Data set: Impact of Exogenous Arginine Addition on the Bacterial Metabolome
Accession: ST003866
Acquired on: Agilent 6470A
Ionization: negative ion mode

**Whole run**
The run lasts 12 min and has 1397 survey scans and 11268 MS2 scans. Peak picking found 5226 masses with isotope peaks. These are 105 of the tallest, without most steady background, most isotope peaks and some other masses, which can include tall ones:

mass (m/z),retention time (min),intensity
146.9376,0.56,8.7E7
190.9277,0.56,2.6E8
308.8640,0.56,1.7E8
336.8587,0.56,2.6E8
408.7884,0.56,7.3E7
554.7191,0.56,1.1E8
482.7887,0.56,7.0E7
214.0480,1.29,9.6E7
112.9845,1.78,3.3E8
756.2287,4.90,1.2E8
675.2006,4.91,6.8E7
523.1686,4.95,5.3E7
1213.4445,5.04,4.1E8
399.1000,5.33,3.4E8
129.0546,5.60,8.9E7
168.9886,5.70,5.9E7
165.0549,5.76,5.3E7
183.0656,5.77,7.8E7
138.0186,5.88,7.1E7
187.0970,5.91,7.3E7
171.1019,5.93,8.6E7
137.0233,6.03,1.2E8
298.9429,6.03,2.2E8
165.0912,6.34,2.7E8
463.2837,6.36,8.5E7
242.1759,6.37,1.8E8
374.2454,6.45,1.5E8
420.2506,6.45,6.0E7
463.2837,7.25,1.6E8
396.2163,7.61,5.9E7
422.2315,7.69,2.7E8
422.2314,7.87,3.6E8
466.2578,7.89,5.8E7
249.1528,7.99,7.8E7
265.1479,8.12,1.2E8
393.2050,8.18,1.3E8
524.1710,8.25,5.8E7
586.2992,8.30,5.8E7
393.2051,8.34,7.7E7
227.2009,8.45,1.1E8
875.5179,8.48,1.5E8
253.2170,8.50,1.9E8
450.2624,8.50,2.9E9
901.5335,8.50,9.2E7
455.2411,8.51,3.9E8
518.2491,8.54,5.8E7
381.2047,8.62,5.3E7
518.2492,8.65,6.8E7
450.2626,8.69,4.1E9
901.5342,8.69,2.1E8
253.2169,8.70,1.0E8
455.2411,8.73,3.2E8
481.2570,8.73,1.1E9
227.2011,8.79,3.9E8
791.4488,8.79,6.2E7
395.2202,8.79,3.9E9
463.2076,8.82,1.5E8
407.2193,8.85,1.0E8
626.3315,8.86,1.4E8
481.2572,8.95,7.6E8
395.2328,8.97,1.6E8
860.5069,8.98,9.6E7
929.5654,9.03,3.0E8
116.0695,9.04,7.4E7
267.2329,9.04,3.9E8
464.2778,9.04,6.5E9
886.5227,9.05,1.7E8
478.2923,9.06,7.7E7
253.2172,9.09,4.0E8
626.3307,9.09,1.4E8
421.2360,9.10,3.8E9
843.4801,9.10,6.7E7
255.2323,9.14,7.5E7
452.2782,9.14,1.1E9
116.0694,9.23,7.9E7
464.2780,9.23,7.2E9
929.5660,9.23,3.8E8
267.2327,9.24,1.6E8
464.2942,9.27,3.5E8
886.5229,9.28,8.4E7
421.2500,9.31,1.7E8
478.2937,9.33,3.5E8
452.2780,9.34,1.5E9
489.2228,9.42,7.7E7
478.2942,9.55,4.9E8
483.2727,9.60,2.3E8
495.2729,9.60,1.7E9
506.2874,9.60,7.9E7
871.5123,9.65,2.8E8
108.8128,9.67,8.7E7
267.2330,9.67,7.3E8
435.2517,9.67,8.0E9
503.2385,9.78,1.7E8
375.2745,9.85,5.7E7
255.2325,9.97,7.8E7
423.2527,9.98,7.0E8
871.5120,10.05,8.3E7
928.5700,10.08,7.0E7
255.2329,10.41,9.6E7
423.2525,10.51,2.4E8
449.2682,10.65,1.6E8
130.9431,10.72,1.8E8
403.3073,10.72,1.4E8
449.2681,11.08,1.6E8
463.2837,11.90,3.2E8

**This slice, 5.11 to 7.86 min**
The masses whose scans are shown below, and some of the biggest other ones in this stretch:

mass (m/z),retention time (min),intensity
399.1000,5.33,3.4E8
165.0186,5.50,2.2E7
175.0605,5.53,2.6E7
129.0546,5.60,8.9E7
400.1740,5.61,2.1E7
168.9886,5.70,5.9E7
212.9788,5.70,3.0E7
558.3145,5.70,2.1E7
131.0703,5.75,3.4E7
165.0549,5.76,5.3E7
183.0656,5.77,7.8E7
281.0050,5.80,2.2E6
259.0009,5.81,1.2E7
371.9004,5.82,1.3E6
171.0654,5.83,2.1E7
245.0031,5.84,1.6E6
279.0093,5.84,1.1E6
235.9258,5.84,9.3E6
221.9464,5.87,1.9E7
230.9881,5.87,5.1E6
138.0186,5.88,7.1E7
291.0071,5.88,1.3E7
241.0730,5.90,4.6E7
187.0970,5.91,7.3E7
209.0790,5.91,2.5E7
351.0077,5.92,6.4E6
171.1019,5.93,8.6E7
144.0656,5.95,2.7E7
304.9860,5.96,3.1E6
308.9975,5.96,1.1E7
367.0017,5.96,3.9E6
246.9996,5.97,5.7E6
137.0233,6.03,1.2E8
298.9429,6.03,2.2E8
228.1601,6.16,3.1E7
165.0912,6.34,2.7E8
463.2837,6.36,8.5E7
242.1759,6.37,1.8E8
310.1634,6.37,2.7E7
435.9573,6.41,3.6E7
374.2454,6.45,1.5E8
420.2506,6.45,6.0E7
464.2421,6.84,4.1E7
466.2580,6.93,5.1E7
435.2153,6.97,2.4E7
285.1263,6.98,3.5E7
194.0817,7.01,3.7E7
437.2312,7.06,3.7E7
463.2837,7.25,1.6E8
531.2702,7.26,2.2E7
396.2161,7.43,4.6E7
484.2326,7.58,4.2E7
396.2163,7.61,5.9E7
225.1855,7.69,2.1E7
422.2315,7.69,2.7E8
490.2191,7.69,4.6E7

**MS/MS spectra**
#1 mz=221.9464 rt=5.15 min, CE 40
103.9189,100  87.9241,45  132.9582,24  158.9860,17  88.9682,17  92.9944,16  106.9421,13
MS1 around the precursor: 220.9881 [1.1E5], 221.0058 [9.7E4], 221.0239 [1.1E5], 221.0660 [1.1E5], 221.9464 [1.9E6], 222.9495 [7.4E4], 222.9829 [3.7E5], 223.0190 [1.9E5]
Reads as inorganic or metal-containing ion.

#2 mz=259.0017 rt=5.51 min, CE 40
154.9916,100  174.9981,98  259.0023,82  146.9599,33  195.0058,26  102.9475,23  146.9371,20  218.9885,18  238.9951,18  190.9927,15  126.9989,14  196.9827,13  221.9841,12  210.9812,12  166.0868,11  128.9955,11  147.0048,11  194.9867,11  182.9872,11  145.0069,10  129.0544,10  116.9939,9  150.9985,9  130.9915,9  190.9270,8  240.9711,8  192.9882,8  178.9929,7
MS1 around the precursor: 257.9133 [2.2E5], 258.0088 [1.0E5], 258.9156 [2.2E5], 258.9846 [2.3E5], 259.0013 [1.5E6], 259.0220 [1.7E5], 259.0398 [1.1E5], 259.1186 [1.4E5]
Ion formula probably C6H4F7O3-. What was isolated is the M+2 isotope of that ion.

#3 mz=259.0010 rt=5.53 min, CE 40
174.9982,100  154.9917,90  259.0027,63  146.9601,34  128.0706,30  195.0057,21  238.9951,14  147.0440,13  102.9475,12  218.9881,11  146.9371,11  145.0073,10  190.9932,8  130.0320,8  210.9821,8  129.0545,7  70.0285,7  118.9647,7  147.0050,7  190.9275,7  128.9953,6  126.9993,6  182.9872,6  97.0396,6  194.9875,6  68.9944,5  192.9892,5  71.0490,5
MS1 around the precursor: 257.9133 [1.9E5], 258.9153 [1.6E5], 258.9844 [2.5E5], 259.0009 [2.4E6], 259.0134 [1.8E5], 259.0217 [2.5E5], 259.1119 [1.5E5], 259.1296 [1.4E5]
Ion formula probably C6H4F7O3-. What was isolated is the M+2 isotope of that ion.

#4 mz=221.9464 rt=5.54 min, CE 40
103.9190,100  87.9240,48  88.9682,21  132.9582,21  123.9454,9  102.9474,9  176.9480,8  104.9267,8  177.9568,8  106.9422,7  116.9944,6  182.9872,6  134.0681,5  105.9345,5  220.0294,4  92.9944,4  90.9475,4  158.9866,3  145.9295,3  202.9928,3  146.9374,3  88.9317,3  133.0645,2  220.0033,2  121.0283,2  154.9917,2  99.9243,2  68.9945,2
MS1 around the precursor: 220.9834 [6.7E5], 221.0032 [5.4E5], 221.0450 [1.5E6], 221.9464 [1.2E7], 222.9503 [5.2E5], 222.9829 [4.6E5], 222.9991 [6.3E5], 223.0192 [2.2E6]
Reads as inorganic or metal-containing ion.

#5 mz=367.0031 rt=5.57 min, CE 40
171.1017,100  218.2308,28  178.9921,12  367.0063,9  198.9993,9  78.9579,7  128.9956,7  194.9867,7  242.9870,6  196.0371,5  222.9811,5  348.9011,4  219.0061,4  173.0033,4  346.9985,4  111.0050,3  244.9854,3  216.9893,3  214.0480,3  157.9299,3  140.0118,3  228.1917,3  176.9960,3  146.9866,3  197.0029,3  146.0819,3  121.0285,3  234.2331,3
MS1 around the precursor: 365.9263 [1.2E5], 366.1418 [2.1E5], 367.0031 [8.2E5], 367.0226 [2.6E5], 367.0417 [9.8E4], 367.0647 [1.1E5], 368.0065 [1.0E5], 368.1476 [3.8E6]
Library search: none. Tentative formulas, best first: C9H13N4O6P2S- 0.11.

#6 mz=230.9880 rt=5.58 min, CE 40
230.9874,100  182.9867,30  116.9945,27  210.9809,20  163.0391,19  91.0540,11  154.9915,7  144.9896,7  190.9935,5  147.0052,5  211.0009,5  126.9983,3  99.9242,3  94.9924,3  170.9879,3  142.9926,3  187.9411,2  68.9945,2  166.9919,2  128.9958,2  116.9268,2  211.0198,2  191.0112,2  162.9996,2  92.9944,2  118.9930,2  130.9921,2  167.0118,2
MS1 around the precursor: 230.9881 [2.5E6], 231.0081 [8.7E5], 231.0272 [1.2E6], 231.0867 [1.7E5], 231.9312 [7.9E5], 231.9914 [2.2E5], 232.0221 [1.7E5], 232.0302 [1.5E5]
Likely formula C7H2F6O2 ([M-H]-, ion C7HF6O2-).
Assigned peaks:
68.9945 CF3-
92.9944 C3F3-
116.9945 C5F3-
130.9921 C3F5- (loss of C4HFO2)
142.9926 C4F5- (loss of C3HFO2)
154.9915 C5F5- (loss of C2HFO2)
210.9809 C7F5O2- (loss of HF)
230.9874 precursor

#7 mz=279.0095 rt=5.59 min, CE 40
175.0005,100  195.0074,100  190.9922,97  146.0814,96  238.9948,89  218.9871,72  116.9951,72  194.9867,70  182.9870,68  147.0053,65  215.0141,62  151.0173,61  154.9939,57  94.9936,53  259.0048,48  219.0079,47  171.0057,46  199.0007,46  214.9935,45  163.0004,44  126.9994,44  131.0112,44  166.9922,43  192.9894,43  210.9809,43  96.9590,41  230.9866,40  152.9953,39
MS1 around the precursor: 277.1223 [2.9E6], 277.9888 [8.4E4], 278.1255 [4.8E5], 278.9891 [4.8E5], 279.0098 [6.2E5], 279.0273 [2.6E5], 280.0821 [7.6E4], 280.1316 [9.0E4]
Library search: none. No confident formula. Precursor loses C2H4O2 to 218.9871, CH2O2 + H2O to 214.9935. The spectrum may be mixed.

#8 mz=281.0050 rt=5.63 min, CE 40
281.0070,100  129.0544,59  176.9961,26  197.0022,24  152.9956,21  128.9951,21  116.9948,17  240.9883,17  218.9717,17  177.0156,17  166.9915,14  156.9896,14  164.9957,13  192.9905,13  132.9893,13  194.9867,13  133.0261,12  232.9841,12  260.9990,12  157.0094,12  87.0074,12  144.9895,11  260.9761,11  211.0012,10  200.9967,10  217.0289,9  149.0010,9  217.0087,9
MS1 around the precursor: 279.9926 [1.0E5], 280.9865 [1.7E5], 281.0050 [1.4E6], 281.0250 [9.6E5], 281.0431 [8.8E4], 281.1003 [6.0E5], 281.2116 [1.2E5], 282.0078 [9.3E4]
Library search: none. No confident formula. The spectrum may be mixed.

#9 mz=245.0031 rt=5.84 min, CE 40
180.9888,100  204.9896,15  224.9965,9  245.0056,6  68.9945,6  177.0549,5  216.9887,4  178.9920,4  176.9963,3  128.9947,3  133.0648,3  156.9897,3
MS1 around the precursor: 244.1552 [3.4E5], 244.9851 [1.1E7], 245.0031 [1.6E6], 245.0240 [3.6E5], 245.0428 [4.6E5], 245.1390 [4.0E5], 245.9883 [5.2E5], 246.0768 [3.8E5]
Ion formula probably C8H3F6O2-. Another ion of the same compound would help confirm this. Much of the strong signal is not assigned to this ion. The spectrum may be mixed.

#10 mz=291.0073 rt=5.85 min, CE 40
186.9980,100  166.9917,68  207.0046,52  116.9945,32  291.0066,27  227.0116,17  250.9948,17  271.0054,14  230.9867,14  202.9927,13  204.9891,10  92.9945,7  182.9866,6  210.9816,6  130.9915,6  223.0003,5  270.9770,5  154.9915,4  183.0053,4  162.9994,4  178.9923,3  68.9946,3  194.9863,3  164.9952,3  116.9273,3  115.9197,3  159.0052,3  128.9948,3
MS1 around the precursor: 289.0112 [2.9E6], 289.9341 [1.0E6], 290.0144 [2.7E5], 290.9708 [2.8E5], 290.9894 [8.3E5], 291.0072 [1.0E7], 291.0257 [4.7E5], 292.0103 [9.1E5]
Ion formula probably C7H6F6NaO4-. Another ion of the same compound would help confirm this.
Assigned peaks:
166.9917 C6F5-
207.0046 C6H4F4NaO2- (loss of CH2F2O2)
223.0003 C6H4F4NaO3- (loss of CH2F2O)
227.0116 C6H5F5NaO2- (loss of CHFO2)
291.0066 precursor

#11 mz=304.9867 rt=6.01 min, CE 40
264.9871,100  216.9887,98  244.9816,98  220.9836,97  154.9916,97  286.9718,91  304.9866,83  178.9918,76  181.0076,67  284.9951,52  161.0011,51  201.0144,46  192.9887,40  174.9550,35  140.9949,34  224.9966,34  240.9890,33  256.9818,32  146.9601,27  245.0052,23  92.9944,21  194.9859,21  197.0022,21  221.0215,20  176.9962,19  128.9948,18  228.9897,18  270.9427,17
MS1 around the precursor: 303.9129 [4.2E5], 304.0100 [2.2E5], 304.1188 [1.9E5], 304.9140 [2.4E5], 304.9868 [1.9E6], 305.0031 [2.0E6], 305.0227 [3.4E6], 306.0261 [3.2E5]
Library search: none. No confident formula. Precursor loses CH4S to 256.9818. The spectrum may be mixed.

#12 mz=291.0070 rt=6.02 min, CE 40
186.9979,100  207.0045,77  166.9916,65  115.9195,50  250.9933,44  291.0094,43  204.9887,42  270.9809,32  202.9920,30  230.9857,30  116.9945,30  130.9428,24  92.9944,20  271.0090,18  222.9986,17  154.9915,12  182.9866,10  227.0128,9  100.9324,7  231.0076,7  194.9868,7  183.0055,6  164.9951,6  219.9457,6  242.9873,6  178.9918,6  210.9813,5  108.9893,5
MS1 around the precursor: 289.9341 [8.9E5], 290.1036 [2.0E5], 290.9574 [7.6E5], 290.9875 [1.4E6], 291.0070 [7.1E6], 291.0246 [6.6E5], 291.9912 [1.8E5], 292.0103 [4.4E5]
Ion formula probably C7H6F6NaO4-. Another ion of the same compound would help confirm this.
Assigned peaks:
164.9951 C6HF4O-
166.9916 C6F5-
207.0045 C6H4F4NaO2- (loss of CH2F2O2)
222.9986 C6H4F4NaO3- (loss of CH2F2O)
227.0128 C5H5F6O3- (loss of C2HNaO)
230.9857 C5H2F6NaO2- (loss of C2H4O2)
291.0094 precursor

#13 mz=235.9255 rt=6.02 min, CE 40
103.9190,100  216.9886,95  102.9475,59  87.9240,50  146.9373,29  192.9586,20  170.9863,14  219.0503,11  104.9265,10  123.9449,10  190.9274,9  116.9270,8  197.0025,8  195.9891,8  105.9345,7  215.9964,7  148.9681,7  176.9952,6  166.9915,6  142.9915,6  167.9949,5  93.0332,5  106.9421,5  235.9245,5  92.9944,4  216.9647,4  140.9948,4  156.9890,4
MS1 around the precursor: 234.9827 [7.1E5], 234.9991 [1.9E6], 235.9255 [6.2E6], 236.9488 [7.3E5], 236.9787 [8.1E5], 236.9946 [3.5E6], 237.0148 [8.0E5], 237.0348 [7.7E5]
Reads as inorganic or metal-containing ion. A better scan would help confirm this.

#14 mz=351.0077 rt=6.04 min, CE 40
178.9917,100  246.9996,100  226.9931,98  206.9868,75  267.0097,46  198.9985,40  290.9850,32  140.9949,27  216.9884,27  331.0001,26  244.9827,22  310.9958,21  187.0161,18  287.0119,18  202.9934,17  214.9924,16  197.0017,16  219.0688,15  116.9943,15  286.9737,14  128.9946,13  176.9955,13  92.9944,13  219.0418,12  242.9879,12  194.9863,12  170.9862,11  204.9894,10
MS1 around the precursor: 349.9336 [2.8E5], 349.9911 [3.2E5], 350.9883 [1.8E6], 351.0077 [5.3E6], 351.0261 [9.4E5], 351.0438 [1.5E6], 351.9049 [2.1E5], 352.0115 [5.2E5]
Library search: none. No confident formula. Precursor loses HF to 331.0001, C2H4O2 to 290.9850.

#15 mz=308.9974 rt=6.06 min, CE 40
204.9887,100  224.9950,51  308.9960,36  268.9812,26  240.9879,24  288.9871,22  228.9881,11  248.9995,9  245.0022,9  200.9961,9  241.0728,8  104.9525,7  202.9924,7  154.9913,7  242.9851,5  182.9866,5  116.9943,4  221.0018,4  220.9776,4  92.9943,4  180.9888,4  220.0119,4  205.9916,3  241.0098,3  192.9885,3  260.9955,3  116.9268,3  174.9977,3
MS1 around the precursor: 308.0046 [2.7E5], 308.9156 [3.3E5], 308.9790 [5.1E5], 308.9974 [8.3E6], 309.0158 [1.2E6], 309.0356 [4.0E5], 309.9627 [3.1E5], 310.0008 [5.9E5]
Ion formula probably C12H3F6O3-. A better scan would help confirm this.
Assigned peaks:
116.9943 C5F3-
308.9960 precursor

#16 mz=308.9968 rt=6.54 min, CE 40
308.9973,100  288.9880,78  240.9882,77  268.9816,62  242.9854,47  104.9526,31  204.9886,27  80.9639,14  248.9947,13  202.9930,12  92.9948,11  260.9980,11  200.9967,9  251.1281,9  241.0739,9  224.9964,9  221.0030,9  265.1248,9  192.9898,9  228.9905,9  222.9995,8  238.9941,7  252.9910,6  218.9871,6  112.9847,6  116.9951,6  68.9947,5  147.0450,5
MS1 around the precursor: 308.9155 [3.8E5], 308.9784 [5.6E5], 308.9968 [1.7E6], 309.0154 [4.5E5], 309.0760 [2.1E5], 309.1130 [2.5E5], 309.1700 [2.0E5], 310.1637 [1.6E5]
Ion formula probably C12H3F6O3-. Much of the strong signal is not assigned to this ion. The spectrum may be mixed.

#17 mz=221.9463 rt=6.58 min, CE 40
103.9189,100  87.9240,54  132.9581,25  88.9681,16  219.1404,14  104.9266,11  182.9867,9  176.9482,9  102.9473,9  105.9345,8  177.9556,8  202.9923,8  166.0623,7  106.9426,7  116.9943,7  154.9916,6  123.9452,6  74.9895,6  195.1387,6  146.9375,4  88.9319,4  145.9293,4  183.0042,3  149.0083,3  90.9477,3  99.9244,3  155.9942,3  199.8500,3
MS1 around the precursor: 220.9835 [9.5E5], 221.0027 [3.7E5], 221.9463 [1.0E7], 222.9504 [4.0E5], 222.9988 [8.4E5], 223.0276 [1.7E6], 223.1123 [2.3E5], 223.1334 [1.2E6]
Reads as inorganic or metal-containing ion.

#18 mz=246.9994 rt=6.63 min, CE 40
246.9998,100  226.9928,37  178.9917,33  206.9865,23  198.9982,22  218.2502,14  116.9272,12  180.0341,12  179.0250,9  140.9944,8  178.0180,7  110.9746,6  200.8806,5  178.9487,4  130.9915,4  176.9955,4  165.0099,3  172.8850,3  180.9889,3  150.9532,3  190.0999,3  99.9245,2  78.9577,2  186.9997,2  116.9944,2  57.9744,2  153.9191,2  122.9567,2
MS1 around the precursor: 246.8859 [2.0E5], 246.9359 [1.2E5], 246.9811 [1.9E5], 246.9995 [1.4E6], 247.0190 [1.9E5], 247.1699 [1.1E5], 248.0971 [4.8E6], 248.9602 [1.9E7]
Likely formula C8H3F7O ([M-H]-, ion C8H2F7O-).

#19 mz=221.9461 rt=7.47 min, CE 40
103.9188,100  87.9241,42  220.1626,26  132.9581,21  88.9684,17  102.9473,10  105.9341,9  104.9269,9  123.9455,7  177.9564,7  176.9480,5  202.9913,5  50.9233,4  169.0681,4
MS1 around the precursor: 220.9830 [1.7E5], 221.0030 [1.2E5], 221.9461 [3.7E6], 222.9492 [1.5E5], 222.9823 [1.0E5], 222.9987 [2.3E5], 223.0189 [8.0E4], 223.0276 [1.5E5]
Reads as inorganic or metal-containing ion.

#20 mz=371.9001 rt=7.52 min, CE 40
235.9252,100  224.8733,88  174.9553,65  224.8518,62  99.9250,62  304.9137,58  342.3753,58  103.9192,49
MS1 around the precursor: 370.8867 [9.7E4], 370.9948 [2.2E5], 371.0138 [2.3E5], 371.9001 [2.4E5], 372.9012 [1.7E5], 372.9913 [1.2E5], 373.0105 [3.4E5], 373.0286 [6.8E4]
Reads as inorganic or metal-containing ion.

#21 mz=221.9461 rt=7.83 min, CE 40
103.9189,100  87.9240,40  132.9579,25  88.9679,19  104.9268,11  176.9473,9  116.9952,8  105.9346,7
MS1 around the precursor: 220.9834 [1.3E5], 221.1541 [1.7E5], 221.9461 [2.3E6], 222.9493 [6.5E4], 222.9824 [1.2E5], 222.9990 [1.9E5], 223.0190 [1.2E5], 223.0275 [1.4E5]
Reads as inorganic or metal-containing ion.

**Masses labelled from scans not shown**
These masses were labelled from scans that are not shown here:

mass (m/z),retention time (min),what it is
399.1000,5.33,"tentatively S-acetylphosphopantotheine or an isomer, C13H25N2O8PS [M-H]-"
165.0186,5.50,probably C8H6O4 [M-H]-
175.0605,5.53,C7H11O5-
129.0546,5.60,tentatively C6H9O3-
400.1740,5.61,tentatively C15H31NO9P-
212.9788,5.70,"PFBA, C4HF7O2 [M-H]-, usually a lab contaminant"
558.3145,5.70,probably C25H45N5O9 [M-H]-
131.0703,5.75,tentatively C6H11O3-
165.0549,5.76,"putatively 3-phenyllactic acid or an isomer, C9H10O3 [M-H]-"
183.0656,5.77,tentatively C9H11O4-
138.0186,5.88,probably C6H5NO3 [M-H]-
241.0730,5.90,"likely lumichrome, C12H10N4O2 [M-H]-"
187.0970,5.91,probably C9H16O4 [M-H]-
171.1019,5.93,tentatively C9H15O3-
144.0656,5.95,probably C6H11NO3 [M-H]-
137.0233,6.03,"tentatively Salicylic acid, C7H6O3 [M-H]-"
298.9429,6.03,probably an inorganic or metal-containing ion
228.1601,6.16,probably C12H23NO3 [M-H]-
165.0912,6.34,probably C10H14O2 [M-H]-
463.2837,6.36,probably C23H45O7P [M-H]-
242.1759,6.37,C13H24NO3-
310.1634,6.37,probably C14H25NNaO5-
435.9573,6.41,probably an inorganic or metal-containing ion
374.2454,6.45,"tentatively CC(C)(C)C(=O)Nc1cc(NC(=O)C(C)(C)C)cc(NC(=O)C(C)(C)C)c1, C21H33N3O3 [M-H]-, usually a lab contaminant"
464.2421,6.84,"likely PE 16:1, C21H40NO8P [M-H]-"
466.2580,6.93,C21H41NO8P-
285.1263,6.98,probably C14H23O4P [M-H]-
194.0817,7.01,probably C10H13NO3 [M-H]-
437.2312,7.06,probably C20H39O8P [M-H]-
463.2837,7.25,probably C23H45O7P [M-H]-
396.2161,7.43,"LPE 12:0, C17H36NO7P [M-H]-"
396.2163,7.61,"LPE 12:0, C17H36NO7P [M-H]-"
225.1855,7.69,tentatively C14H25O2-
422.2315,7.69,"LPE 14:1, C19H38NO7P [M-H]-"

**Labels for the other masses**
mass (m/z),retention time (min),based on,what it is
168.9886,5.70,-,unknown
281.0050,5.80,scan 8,unknown
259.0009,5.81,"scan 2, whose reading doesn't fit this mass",unknown
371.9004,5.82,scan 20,probably an inorganic or metal-containing ion
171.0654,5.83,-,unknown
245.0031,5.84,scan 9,tentatively C8H3F6O2- (the spectrum may be mixed)
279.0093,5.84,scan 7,unknown
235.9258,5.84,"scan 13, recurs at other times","probably an inorganic or metal-containing ion (perhaps background, or a peak's tail)"
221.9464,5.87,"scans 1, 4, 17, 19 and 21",probably an inorganic or metal-containing ion
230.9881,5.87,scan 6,probably C7H2F6O2 [M-H]-
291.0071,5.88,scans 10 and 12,tentatively C7H6F6NaO4-
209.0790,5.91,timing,probably [M+Na-2H]- of the molecule that gives 187.0970 (C9H16O4)
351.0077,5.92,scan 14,unknown
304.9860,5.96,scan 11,unknown
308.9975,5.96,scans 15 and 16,tentatively C12H3F6O3-
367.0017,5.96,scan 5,unknown
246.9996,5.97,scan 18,probably C8H3F7O [M-H]-
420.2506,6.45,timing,"probably [M+HCOO]- of the molecule that gives 374.2454 (C21H33N3O3), usually a lab contaminant"
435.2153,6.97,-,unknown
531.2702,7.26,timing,probably [M-H+HCOONa]- of the molecule that gives 463.2837 (C23H45O7P)
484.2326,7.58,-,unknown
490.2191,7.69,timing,probably [M-H+HCOONa]- of the molecule that gives 422.2315 (LPE 14:1)

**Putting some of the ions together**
- At 5.91 min, 2 masses probably come from one molecule, C9H16O4: 187.0970 [M-H]- and 209.0790 [M+Na-2H]-.
- At 6.45 min, 2 masses probably come from one molecule, tentatively CC(C)(C)C(=O)Nc1cc(NC(=O)C(C)(C)C)cc(NC(=O)C(C)(C)C)c1 (C21H33N3O3), usually a lab contaminant: 374.2454 [M-H]- and 420.2506 [M+HCOO]-.
- At 7.25 min, 2 masses probably come from one molecule, C23H45O7P: 463.2837 [M-H]- and 531.2702 [M-H+HCOONa]-.
- At 7.69 min, 2 masses probably come from one molecule, LPE 14:1 (C19H38NO7P): 422.2315 [M-H]- and 490.2191 [M-H+HCOONa]-.